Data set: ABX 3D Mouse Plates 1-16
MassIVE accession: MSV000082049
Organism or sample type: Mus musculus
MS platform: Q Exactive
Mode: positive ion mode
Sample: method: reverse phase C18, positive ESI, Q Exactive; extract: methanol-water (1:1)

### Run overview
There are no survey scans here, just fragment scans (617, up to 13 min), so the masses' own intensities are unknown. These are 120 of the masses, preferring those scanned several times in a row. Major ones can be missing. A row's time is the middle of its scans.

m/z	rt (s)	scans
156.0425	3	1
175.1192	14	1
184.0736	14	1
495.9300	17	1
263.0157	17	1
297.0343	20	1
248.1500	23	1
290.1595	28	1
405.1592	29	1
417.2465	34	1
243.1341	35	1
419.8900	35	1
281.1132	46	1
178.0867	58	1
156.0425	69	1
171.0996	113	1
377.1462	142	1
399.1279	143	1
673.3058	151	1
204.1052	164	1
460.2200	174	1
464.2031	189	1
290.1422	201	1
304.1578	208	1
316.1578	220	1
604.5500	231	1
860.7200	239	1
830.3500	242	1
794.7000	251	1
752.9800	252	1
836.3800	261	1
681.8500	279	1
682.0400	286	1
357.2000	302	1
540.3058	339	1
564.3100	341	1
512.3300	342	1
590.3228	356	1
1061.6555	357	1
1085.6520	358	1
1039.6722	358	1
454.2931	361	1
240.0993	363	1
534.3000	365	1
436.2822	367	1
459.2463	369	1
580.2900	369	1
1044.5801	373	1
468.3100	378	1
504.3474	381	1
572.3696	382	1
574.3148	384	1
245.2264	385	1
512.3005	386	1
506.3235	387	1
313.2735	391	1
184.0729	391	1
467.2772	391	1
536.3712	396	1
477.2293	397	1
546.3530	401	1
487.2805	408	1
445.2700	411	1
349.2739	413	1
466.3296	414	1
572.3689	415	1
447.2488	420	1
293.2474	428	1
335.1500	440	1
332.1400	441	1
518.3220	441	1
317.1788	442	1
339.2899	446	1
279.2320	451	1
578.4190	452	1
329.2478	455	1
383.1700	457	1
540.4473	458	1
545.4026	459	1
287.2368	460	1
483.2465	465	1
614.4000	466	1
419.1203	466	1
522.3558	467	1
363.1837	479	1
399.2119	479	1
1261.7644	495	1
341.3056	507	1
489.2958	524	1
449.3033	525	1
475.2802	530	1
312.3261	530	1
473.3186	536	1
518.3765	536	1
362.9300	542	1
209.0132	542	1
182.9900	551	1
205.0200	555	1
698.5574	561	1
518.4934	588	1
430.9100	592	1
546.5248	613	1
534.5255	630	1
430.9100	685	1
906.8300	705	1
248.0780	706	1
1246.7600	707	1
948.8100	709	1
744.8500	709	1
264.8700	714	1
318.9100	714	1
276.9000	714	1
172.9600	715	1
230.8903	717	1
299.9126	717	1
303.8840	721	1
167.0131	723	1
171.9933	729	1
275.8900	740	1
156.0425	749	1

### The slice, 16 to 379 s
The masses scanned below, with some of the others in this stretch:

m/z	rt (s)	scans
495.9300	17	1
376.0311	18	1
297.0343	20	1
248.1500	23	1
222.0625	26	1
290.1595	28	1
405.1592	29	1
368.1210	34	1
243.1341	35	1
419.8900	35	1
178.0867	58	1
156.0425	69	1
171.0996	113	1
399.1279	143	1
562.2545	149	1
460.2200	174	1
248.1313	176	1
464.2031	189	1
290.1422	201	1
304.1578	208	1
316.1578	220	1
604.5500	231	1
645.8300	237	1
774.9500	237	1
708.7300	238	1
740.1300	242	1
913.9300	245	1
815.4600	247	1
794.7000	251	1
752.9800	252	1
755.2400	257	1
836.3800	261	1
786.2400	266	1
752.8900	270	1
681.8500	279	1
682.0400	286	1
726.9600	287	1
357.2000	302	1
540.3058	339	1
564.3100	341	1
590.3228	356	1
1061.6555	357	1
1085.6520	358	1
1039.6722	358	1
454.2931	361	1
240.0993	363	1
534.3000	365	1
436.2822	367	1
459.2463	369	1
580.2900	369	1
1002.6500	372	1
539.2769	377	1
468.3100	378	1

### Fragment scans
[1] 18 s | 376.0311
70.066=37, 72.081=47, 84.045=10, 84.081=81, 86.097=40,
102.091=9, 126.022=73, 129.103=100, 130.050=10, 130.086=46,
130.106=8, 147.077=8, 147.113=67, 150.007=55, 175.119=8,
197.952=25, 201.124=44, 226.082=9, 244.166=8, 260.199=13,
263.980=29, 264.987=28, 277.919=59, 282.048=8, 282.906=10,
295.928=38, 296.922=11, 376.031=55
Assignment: Low-mass fragments fit 147.113 C6H15N2O2+, 147.077 C5H11N2O3+, 130.050 C5H8NO3+, 129.103 C6H13N2O+, 102.091 C5H12NO+, 86.097 C5H12N+, 84.081 C5H10N+, 84.045 C4H6NO+, 72.081 C4H10N+, 70.066 C4H8N+. Often a marker: 86.097 (leucine or isoleucine immonium), 84.081 (lysine or pipecolate immonium), 70.066 (proline immonium); isomers are possible. Candidate ion formulas, none certain: C10H16KN3O8P+ 0.10.

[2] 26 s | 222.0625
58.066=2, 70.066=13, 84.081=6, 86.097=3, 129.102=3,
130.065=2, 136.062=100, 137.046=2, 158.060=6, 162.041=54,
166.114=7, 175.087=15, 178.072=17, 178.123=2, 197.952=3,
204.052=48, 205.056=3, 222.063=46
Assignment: C8H8N5O3+; most likely C8H7N5O3 as [M+H]+. No structure assigned. Likely class: Imidazopyrimidines.
Possible structures for C8H7N5O3 [M+H]+ (probability):
- O=C(O)CC(=O)Nc1ncnc2nc[nH]c12 (in silico) 21%
- not listed 79%
Fragment ions:
- 136.062: C5H6N5+ (C3H2O3 lost)
- 162.041: C6H4N5O+ (C2H4O2 lost)
- 178.072: C7H8N5O+ (CO2 lost)
- 204.052: C8H6N5O2+ (H2O lost)
- 222.063: precursor

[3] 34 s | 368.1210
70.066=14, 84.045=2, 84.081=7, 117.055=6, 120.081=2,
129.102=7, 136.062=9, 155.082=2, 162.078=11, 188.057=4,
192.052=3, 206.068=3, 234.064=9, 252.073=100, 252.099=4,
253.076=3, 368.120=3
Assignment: C14H18N5O7+; most likely C14H17N5O7 as [M+H]+. No structure assigned.
Possible structures for C14H17N5O7 [M+H]+ (probability):
- O=C(O)CC(Nc1ncnc2c1ncn2C1CC(O)C(CO)O1)C(=O)O (in silico) 21%
- not listed 79%
Fragment ions:
- 70.066: C4H8N+
- 84.081: C5H10N+
- 117.055: C5H9O3+
- 129.102: C6H13N2O+
- 136.062: C5H6N5+
- 162.078: C7H8N5+
- 252.073: C9H10N5O4+
- 368.120: precursor

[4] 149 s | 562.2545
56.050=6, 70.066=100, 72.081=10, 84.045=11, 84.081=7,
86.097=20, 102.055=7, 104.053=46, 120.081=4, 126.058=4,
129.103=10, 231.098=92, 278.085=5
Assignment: Ion formula C23H40N5O9S+; adduct and structure open. Likely class: Polypeptides.
Fragment ions:
- 56.050: C3H6N+
- 70.066: C4H8N+
- 72.081: C4H10N+
- 84.045: C4H6NO+
- 84.081: C5H10N+
- 86.097: C5H12N+
- 102.055: C4H8NO2+
- 104.053: C4H10NS+
- 120.081: C8H10N+
- 129.103: C6H13N2O+
- 231.098: C9H15N2O5+
- 278.085: C14H16NO3S+

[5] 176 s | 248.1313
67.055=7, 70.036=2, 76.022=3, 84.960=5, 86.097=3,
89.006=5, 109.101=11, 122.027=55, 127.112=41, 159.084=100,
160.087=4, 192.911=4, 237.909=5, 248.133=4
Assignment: C11H22NO3S+; most likely C11H21NO3S as [M+H]+. No structure assigned.
Possible structures for C11H21NO3S [M+H]+ (probability):
- CCCCCC(=O)CCSCC(N)C(=O)O (in silico) 10%
- not listed 90%
Fragment ions:
- 67.055: C5H7+
- 89.006: C3H5OS+
- 109.101: C8H13+
- 122.027: C3H8NO2S+
- 127.112: C8H15O+
- 159.084: C8H15OS+ (C3H7NO2 lost)
- 248.133: precursor

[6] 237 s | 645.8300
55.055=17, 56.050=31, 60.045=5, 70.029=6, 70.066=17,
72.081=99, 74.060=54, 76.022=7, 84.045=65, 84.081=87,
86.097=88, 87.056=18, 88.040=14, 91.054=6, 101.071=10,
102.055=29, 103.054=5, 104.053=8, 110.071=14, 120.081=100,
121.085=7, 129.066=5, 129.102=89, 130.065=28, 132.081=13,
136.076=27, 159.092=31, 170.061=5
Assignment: Low-mass fragments fit 159.092 C10H11N2+, 136.076 C8H10NO+, 132.081 C9H10N+, 130.065 C9H8N+, 129.102 C6H13N2O+, 129.066 C5H9N2O2+, 120.081 C8H10N+, 110.071 C5H8N3+, 103.054 C8H7+, 102.055 C4H8NO2+, 101.071 C4H9N2O+, 91.054 C7H7+, 88.040 C3H6NO2+, 87.056 C3H7N2O+, 86.097 C5H12N+, 84.081 C5H10N+, 84.045 C4H6NO+, 74.060 C3H8NO+, 72.081 C4H10N+, 70.066 C4H8N+, 70.029 C3H4NO+, 60.045 C2H6NO+, 56.050 C3H6N+, 55.055 C4H7+. Often a marker: 159.092 (tryptophan immonium), 136.076 (tyrosine immonium), 130.065 (indole methylene); isomers are possible.

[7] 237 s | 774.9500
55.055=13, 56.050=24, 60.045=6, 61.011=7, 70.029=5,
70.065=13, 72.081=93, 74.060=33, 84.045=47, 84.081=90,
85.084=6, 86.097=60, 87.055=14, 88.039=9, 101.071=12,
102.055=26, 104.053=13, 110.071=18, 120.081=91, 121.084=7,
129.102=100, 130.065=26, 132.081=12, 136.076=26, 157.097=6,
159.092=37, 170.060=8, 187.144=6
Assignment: Low-mass fragments fit 159.092 C10H11N2+, 157.097 C7H13N2O2+, 136.076 C8H10NO+, 132.081 C9H10N+, 130.065 C9H8N+, 129.102 C6H13N2O+, 120.081 C8H10N+, 110.071 C5H8N3+, 102.055 C4H8NO2+, 101.071 C4H9N2O+, 88.039 C3H6NO2+, 87.055 C3H7N2O+, 86.097 C5H12N+, 84.081 C5H10N+, 84.045 C4H6NO+, 74.060 C3H8NO+, 72.081 C4H10N+, 70.065 C4H8N+, 70.029 C3H4NO+, 60.045 C2H6NO+, 56.050 C3H6N+, 55.055 C4H7+. Often a marker: 159.092 (tryptophan immonium), 136.076 (tyrosine immonium), 130.065 (indole methylene); isomers are possible.

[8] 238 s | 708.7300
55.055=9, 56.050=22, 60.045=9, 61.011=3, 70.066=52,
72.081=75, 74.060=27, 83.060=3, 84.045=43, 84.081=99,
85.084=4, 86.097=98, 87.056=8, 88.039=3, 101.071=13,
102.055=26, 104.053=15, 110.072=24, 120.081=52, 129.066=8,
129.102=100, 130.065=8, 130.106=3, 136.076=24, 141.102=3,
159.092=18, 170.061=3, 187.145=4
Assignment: Low-mass fragments fit 159.092 C10H11N2+, 136.076 C8H10NO+, 130.065 C9H8N+, 129.102 C6H13N2O+, 129.066 C5H9N2O2+, 120.081 C8H10N+, 110.072 C5H8N3+, 102.055 C4H8NO2+, 101.071 C4H9N2O+, 87.056 C3H7N2O+, 86.097 C5H12N+, 84.081 C5H10N+, 84.045 C4H6NO+, 74.060 C3H8NO+, 72.081 C4H10N+, 70.066 C4H8N+, 60.045 C2H6NO+, 56.050 C3H6N+, 55.055 C4H7+. Often a marker: 159.092 (tryptophan immonium), 136.076 (tyrosine immonium), 120.081 (phenylalanine immonium); isomers are possible.

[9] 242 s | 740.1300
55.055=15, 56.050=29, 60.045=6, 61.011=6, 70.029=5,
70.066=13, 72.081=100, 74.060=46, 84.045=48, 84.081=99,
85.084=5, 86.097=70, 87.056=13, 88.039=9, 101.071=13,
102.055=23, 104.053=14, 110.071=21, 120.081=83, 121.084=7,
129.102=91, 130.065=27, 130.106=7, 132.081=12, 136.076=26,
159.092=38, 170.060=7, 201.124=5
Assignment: C22H34N3O23S+ fits the precursor's mass; [M+H]+ of C22H33N3O23S. Structure not assigned.
Fragment ions:
- 55.055: C4H7+
- 56.050: C3H6N+
- 60.045: C2H6NO+
- 61.011: C2H5S+
- 70.029: C3H4NO+
- 70.066: C4H8N+
- 72.081: C4H10N+
- 74.060: C3H8NO+
- 84.045: C4H6NO+
- 84.081: C5H10N+
- 86.097: C5H12N+
- 87.056: C3H7N2O+
- 88.039: C3H6NO2+
- 101.071: C4H9N2O+
- 102.055: C4H8NO2+
- 104.053: C4H10NS+
- 110.071: C5H8N3+
- 120.081: C8H10N+
- 129.102: C6H13N2O+
- 130.065: C9H8N+
- 132.081: C9H10N+
- 136.076: C8H10NO+
- 159.092: C10H11N2+
- 201.124: C9H17N2O3+

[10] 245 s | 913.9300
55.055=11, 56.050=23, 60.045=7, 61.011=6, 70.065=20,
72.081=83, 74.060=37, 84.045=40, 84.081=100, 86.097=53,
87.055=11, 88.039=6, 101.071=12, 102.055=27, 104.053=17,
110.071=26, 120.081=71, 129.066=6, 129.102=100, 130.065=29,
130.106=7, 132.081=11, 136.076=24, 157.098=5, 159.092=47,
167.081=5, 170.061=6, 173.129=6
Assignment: Low-mass fragments fit 159.092 C10H11N2+, 157.098 C7H13N2O2+, 136.076 C8H10NO+, 132.081 C9H10N+, 130.065 C9H8N+, 129.102 C6H13N2O+, 129.066 C5H9N2O2+, 120.081 C8H10N+, 110.071 C5H8N3+, 102.055 C4H8NO2+, 101.071 C4H9N2O+, 88.039 C3H6NO2+, 87.055 C3H7N2O+, 86.097 C5H12N+, 84.081 C5H10N+, 84.045 C4H6NO+, 74.060 C3H8NO+, 72.081 C4H10N+, 70.065 C4H8N+, 60.045 C2H6NO+, 56.050 C3H6N+, 55.055 C4H7+. Often a marker: 159.092 (tryptophan immonium), 136.076 (tyrosine immonium), 130.065 (indole methylene); isomers are possible.

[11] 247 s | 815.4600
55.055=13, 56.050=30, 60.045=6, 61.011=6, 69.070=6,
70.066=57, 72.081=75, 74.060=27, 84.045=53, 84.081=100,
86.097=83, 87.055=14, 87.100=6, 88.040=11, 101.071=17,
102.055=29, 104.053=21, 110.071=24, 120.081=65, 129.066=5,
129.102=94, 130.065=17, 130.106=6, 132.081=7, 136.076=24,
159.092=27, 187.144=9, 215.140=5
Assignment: Low-mass fragments fit 159.092 C10H11N2+, 136.076 C8H10NO+, 132.081 C9H10N+, 130.065 C9H8N+, 129.102 C6H13N2O+, 129.066 C5H9N2O2+, 120.081 C8H10N+, 110.071 C5H8N3+, 102.055 C4H8NO2+, 101.071 C4H9N2O+, 88.040 C3H6NO2+, 87.055 C3H7N2O+, 86.097 C5H12N+, 84.081 C5H10N+, 84.045 C4H6NO+, 74.060 C3H8NO+, 72.081 C4H10N+, 70.066 C4H8N+, 69.070 C5H9+, 60.045 C2H6NO+, 56.050 C3H6N+, 55.055 C4H7+. Often a marker: 159.092 (tryptophan immonium), 136.076 (tyrosine immonium), 130.065 (indole methylene); isomers are possible.

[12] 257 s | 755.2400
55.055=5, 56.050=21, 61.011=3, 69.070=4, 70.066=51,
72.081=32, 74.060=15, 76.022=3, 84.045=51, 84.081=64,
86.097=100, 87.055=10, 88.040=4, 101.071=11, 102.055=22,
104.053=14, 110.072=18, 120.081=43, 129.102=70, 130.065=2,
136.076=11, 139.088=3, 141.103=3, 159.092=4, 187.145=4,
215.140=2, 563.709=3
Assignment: Low-mass fragments fit 136.076 C8H10NO+, 129.102 C6H13N2O+, 120.081 C8H10N+, 110.072 C5H8N3+, 102.055 C4H8NO2+, 101.071 C4H9N2O+, 87.055 C3H7N2O+, 86.097 C5H12N+, 84.081 C5H10N+, 84.045 C4H6NO+, 74.060 C3H8NO+, 72.081 C4H10N+, 70.066 C4H8N+, 56.050 C3H6N+, 55.055 C4H7+. Often a marker: 120.081 (phenylalanine immonium), 110.072 (histidine immonium), 86.097 (leucine or isoleucine immonium); isomers are possible.

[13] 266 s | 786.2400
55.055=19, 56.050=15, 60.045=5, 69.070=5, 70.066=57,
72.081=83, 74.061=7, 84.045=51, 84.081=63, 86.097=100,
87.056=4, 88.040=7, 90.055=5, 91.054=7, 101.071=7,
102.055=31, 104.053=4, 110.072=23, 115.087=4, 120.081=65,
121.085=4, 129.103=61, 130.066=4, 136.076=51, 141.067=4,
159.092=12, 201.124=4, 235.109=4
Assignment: Low-mass fragments fit 159.092 C10H11N2+, 136.076 C8H10NO+, 129.103 C6H13N2O+, 120.081 C8H10N+, 102.055 C4H8NO2+, 101.071 C4H9N2O+, 91.054 C7H7+, 88.040 C3H6NO2+, 86.097 C5H12N+, 84.081 C5H10N+, 84.045 C4H6NO+, 74.061 C3H8NO+, 72.081 C4H10N+, 70.066 C4H8N+, 56.050 C3H6N+, 55.055 C4H7+. Often a marker: 136.076 (tyrosine immonium), 120.081 (phenylalanine immonium), 86.097 (leucine or isoleucine immonium); isomers are possible.

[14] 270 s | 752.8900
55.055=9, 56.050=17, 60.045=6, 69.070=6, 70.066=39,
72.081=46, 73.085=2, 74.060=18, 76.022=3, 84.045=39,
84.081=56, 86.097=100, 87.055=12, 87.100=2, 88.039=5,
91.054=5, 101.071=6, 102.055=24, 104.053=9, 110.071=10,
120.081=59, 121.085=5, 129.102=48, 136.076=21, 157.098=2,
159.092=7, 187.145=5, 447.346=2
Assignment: Low-mass fragments fit 159.092 C10H11N2+, 136.076 C8H10NO+, 129.102 C6H13N2O+, 120.081 C8H10N+, 110.071 C5H8N3+, 102.055 C4H8NO2+, 101.071 C4H9N2O+, 87.055 C3H7N2O+, 86.097 C5H12N+, 84.081 C5H10N+, 84.045 C4H6NO+, 74.060 C3H8NO+, 72.081 C4H10N+, 70.066 C4H8N+, 69.070 C5H9+, 60.045 C2H6NO+, 56.050 C3H6N+, 55.055 C4H7+. Often a marker: 136.076 (tyrosine immonium), 120.081 (phenylalanine immonium), 86.097 (leucine or isoleucine immonium); isomers are possible.

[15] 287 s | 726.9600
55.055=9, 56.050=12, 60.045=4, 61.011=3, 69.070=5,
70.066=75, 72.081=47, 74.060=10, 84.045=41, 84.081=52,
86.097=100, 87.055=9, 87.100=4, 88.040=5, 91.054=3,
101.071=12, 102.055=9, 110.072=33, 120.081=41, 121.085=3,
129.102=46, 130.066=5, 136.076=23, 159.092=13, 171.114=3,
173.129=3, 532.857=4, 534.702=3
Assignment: Low-mass fragments fit 159.092 C10H11N2+, 136.076 C8H10NO+, 129.102 C6H13N2O+, 120.081 C8H10N+, 110.072 C5H8N3+, 102.055 C4H8NO2+, 101.071 C4H9N2O+, 88.040 C3H6NO2+, 87.055 C3H7N2O+, 86.097 C5H12N+, 84.081 C5H10N+, 84.045 C4H6NO+, 74.060 C3H8NO+, 72.081 C4H10N+, 70.066 C4H8N+, 56.050 C3H6N+, 55.055 C4H7+. Often a marker: 136.076 (tyrosine immonium), 120.081 (phenylalanine immonium), 110.072 (histidine immonium); isomers are possible.

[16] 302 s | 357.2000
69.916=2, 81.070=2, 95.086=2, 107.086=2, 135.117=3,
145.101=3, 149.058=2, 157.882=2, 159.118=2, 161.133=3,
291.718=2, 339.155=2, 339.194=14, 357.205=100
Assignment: Low-mass fragments fit 161.133 C12H17+, 135.117 C10H15+, 107.086 C8H11+, 95.086 C7H11+, 81.070 C6H9+.

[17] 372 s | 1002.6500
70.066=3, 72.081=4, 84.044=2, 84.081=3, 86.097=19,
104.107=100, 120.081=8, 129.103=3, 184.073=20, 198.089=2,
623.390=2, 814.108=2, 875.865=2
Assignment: Low-mass fragments fit 120.081 C8H10N+, 104.107 C5H14NO+, 86.097 C5H12N+. Often a marker: 104.107 (choline); isomers are possible.

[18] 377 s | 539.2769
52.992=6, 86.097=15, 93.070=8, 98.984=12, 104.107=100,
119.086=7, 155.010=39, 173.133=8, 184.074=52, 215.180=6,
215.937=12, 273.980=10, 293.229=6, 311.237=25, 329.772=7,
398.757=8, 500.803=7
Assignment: Low-mass fragments fit 173.133 C13H17+, 119.086 C9H11+, 104.107 C5H14NO+, 93.070 C7H9+, 86.097 C5H12N+. Often a marker: 104.107 (choline); isomers are possible.

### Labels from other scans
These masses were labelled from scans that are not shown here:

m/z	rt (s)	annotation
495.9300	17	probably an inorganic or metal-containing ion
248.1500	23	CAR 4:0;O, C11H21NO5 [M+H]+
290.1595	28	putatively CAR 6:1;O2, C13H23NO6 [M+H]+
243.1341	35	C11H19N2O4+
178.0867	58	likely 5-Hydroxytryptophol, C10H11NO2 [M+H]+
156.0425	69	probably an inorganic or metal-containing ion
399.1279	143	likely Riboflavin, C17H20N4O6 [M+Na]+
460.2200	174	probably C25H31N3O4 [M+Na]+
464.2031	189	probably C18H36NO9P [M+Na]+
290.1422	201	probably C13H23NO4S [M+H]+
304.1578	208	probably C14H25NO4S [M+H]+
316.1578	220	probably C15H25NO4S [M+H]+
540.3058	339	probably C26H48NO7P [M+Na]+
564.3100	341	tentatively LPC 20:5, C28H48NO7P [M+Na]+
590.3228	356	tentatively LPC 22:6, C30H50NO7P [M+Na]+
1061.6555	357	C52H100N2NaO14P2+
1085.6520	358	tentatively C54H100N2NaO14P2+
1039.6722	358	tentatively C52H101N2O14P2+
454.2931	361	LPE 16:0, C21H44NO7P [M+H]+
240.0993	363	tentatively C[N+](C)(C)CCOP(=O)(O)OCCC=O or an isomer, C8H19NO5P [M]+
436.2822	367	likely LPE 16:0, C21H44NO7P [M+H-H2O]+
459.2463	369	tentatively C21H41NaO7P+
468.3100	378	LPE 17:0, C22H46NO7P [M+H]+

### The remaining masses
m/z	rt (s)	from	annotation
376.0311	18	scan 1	unknown
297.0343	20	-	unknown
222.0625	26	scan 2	probably C8H7N5O3 [M+H]+
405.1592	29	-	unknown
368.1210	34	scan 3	probably C14H17N5O7 [M+H]+
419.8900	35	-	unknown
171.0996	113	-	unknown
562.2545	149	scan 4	C23H40N5O9S+
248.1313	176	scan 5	probably C11H21NO3S [M+H]+
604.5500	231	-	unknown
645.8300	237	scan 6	unknown
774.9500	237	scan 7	unknown
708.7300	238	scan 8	unknown
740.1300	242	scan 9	probably C22H33N3O23S [M+H]+
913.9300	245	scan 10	unknown
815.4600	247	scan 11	unknown
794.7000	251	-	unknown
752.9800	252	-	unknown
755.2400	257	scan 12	unknown
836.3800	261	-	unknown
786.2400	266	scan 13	unknown
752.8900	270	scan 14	unknown
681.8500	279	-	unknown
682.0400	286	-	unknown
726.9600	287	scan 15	unknown
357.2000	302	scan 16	unknown
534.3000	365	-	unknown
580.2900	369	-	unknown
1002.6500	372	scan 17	unknown
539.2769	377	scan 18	unknown